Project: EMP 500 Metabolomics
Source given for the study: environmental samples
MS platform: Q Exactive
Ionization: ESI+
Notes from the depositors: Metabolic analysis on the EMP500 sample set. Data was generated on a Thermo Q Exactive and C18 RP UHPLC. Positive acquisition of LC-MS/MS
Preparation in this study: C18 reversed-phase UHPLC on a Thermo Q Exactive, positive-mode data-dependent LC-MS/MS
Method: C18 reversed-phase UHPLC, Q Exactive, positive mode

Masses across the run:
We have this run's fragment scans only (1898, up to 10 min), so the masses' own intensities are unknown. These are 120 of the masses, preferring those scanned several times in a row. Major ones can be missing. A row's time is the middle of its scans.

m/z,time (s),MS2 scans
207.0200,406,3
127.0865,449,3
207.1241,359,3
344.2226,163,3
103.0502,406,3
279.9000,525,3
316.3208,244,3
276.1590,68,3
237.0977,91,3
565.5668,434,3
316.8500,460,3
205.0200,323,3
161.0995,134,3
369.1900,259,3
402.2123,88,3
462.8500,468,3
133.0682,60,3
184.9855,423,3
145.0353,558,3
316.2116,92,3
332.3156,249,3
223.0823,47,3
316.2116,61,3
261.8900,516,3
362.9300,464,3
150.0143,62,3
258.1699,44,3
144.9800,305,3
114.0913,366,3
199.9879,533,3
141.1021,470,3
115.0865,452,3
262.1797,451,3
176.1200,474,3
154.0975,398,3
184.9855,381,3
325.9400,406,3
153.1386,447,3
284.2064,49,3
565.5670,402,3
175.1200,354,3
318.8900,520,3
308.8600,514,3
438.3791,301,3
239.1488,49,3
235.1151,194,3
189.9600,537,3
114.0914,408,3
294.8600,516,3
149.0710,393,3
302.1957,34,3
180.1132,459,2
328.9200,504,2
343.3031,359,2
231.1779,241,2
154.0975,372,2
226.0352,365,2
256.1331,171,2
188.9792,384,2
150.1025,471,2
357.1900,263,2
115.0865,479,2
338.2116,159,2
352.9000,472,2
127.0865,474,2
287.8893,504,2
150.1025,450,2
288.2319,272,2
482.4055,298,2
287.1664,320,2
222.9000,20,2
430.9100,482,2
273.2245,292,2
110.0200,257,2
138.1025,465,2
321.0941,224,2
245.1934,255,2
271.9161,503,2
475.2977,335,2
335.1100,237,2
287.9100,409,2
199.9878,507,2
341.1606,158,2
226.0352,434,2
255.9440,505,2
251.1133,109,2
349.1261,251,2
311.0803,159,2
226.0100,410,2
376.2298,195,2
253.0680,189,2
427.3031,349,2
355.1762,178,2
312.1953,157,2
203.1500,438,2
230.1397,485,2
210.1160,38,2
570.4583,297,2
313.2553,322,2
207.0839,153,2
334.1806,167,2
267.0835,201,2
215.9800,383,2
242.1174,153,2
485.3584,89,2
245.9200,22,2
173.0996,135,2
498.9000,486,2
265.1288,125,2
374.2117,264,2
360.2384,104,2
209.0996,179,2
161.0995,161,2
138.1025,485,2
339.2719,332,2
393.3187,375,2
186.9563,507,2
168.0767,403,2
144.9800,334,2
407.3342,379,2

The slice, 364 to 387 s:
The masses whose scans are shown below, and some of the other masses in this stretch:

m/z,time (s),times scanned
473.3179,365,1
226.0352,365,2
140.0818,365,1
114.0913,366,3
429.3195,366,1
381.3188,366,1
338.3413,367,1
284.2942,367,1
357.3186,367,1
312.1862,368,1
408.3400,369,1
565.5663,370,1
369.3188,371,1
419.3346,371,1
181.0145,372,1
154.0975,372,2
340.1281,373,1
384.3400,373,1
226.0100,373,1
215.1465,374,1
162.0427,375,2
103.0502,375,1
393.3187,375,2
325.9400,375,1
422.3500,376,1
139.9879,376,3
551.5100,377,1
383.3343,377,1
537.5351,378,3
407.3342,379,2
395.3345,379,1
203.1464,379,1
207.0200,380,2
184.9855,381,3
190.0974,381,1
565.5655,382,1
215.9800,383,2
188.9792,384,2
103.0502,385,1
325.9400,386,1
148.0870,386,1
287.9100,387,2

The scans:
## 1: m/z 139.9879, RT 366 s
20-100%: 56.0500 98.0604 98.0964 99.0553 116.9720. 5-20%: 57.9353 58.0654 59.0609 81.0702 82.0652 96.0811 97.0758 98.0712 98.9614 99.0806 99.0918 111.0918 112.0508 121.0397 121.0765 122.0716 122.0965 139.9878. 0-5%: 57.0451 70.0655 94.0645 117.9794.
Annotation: No formula scored well. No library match.

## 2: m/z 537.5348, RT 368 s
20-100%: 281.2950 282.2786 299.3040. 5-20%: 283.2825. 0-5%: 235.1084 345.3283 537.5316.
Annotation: [M+H]+ of C34H68N2O2; probably N-[2-(hexadecanoylamino)ethyl]hexadecanamide, CCCCCCCCCCCCCCCC(=O)NCCNC(=O)CCCCCCCCCCCCCCC or a near isomer.
Peaks: 537.5316 precursor; 282.2786 C18H36NO+; 281.2950 C18H37N2+

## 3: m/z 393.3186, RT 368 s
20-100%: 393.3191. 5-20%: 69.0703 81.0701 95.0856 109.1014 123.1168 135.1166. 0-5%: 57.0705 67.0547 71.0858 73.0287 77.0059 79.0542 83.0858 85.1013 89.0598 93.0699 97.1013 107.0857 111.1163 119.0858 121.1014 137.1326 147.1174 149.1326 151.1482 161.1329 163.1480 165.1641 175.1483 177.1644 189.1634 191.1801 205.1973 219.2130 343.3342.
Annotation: By mass alone: 165.1641 C12H21+, 163.1480 C12H19+, 161.1329 C12H17+, 151.1482 C11H19+, 149.1326 C11H17+, 147.1174 C11H15+, 137.1326 C10H17+, 135.1166 C10H15+, 123.1168 C9H15+, 121.1014 C9H13+, 119.0858 C9H11+, 111.1163 C8H15+, 109.1014 C8H13+, 107.0857 C8H11+, 97.1013 C7H13+, 95.0856 C7H11+, 93.0699 C7H9+, 89.0598 C4H9O2+, 85.1013 C6H13+, 83.0858 C6H11+, 81.0701 C6H9+, 79.0542 C6H7+, 73.0287 C3H5O2+, 71.0858 C5H11+, 69.0703 C5H9+, 67.0547 C5H7+, 57.0705 C4H9+. Ranked ion formulas (unconfirmed): C25H45OS+ 0.41. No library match.

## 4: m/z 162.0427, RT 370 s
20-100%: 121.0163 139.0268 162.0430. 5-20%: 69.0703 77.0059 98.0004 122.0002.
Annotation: Likely calcium adduct ion: CaC2H10N4O2+.

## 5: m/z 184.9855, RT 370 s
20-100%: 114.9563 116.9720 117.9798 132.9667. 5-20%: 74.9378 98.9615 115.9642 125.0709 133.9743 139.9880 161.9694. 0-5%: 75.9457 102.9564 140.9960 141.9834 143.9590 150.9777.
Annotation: Reads as inorganic or metal-containing ion.

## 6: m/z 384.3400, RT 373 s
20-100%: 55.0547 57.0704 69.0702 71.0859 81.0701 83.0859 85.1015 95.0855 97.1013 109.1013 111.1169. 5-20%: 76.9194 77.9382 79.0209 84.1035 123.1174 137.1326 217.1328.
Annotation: By mass alone: 137.1326 C10H17+, 123.1174 C9H15+, 111.1169 C8H15+, 109.1013 C8H13+, 97.1013 C7H13+, 95.0855 C7H11+, 85.1015 C6H13+, 83.0859 C6H11+, 81.0701 C6H9+, 71.0859 C5H11+, 69.0702 C5H9+, 57.0704 C4H9+, 55.0547 C4H7+. No formula scored well. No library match.

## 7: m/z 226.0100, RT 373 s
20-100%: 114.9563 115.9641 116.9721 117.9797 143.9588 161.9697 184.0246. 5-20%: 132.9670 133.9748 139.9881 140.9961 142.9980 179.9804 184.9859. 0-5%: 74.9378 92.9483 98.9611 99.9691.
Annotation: Reads as inorganic or metal-containing ion.

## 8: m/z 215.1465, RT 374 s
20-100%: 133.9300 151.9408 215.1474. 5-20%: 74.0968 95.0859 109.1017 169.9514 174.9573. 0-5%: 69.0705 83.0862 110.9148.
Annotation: By mass alone: 109.1017 C8H13+, 95.0859 C7H11+, 74.0968 C4H12N+. No formula scored well. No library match.

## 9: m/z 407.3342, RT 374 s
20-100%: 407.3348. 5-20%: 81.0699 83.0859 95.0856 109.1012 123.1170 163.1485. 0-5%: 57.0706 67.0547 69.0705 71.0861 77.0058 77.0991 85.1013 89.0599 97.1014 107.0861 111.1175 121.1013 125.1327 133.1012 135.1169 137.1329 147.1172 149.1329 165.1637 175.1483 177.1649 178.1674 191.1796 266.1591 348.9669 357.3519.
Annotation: Likely formula C26H46OS ([M+H]+, ion C26H47OS+).
Peaks: 407.3348 precursor; 357.3519 C26H45+ loss of H2OS; 191.1796 C14H23+; 177.1649 C13H21+; 175.1483 C13H19+; 165.1637 C12H21+; 163.1485 C12H19+; 149.1329 C11H17+; 147.1172 C11H15+; 137.1329 C10H17+; 135.1169 C10H15+; 133.1012 C10H13+; 125.1327 C9H17+; 123.1170 C9H15+; 121.1013 C9H13+; 111.1175 C8H15+; 109.1012 C8H13+; 107.0861 C8H11+; 97.1014 C7H13+; 95.0856 C7H11+; 85.1013 C6H13+; 83.0859 C6H11+; 81.0699 C6H9+; 77.0058 C2H5OS+; 71.0861 C5H11+; 69.0705 C5H9+; 67.0547 C5H7+; 57.0706 C4H9+

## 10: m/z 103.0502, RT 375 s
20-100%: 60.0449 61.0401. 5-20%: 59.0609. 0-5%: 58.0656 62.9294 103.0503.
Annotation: [M+H]+ of C3H6N2O2, probably Acetylurea, CC(=O)NC(N)=O.
Peaks: 103.0503 precursor; 60.0449 C2H6NO+ loss of HNCO; 59.0609 C2H7N2+ loss of CO2
Ranked candidates for C3H6N2O2 [M+H]+: Acetylurea, CC(=O)NC(N)=O (80%); none of these (20%)

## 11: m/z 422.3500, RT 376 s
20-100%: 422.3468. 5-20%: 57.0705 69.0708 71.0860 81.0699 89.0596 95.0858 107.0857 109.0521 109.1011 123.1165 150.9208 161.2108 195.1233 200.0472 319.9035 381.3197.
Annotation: Best ion formula, uncertain: C30H45O+. The selected precursor is its M+1 isotope peak.

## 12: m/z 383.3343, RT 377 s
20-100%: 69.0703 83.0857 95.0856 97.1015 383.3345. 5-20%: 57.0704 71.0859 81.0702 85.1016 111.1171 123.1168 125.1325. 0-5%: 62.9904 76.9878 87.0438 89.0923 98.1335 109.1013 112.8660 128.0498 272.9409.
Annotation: Ranked ion formulas (unconfirmed): C24H47OS+ 0.58. If C24H47OS+: peaks explained: 125.1325 C9H17+, 123.1168 C9H15+, 111.1171 C8H15+, 109.1013 C8H13+, 97.1015 C7H13+, 95.0856 C7H11+, 85.1016 C6H13+, 83.0857 C6H11+, 81.0702 C6H9+, 71.0859 C5H11+, 69.0703 C5H9+, 62.9904 CH3OS+, 57.0704 C4H9+. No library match.

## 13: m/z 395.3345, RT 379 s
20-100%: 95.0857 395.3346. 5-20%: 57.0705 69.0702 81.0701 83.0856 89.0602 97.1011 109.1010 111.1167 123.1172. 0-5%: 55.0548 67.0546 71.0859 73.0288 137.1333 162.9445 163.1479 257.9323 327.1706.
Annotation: By mass alone: 163.1479 C12H19+, 137.1333 C10H17+, 123.1172 C9H15+, 111.1167 C8H15+, 109.1010 C8H13+, 97.1011 C7H13+, 95.0857 C7H11+, 89.0602 C4H9O2+, 83.0856 C6H11+, 81.0701 C6H9+, 73.0288 C3H5O2+, 71.0859 C5H11+, 69.0702 C5H9+, 67.0546 C5H7+, 57.0705 C4H9+, 55.0548 C4H7+. Commonly read as 89.0602 (polyethylene glycol unit), though other structures fit. Ranked ion formulas (unconfirmed): C25H47OS+ 0.11. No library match.

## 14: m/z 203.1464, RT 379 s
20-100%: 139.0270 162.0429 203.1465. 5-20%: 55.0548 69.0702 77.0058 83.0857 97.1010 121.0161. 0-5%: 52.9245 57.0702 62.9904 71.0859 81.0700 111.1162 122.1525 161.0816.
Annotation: Best ion formula, uncertain: C11H23OS+. Some main peaks are unassigned, so the spectrum may be mixed.

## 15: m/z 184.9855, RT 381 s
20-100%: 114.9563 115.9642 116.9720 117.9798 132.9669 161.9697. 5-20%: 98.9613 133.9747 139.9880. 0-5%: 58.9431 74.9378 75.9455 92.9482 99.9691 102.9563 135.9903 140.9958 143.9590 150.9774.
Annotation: Reads as inorganic or metal-containing ion.

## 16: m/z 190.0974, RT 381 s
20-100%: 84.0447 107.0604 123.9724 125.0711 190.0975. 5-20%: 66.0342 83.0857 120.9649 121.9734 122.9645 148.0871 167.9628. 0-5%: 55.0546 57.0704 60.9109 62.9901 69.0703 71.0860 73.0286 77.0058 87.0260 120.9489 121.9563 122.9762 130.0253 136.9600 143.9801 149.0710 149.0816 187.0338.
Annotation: Likely formula C10H11N3O ([M+H]+, ion C10H12N3O+).
Peaks: 190.0975 precursor; 149.0710 C8H9N2O+ loss of C2H3N; 148.0871 C8H10N3+ loss of C2H2O; 125.0711 C6H9N2O+ loss of C4H3N; 107.0604 C6H7N2+ loss of C4H5NO; 84.0447 C4H6NO+; 69.0703 C5H9+; 66.0342 C4H4N+; 57.0704 C4H9+; 55.0546 C4H7+
Ranked candidates for C10H11N3O [M+H]+: Cc1cc(C)n2c(=O)cc(C)nc2n1 (in silico) (20%); none of these (80%)

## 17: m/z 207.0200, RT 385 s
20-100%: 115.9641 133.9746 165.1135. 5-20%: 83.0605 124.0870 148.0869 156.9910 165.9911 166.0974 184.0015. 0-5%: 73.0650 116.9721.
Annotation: No formula scored well. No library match.

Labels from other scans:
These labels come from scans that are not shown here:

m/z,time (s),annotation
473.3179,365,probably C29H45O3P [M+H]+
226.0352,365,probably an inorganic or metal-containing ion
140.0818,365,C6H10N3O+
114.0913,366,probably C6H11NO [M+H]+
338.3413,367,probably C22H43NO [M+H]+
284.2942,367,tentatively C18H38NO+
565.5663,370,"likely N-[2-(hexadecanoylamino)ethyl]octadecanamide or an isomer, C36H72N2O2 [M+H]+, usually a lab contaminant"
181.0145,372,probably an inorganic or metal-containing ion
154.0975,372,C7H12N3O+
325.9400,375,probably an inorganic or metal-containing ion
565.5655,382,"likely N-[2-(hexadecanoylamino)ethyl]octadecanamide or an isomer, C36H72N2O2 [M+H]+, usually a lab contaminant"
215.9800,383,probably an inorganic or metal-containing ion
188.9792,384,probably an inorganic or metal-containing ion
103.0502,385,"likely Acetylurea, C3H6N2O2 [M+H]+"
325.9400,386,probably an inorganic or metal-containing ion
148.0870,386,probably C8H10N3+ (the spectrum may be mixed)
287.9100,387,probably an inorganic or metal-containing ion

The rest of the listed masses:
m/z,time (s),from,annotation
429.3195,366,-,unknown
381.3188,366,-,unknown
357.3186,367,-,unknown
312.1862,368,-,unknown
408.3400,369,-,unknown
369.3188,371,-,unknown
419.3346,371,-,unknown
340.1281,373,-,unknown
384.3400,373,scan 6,unknown
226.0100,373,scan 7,probably an inorganic or metal-containing ion
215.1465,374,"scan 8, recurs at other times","unknown (perhaps background, or a peak's tail)"
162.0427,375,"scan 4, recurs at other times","probably a calcium adduct ion (perhaps background, or a peak's tail)"
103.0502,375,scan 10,"likely Acetylurea, C3H6N2O2 [M+H]+"
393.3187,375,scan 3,unknown
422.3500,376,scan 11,perhaps an isotope peak of C30H45O+
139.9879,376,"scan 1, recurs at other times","unknown (perhaps background, or a peak's tail)"
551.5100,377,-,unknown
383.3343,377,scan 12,unknown
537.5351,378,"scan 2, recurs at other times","likely N-[2-(hexadecanoylamino)ethyl]hexadecanamide or an isomer, C34H68N2O2 [M+H]+, usually a lab contaminant (perhaps background, or a peak's tail)"
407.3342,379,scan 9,probably C26H46OS [M+H]+
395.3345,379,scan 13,unknown
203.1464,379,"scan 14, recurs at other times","tentatively C11H23OS+ (the spectrum may be mixed) (perhaps background, or a peak's tail)"
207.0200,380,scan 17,unknown
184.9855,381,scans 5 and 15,probably an inorganic or metal-containing ion
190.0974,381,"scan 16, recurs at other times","probably C10H11N3O [M+H]+ (perhaps background, or a peak's tail)"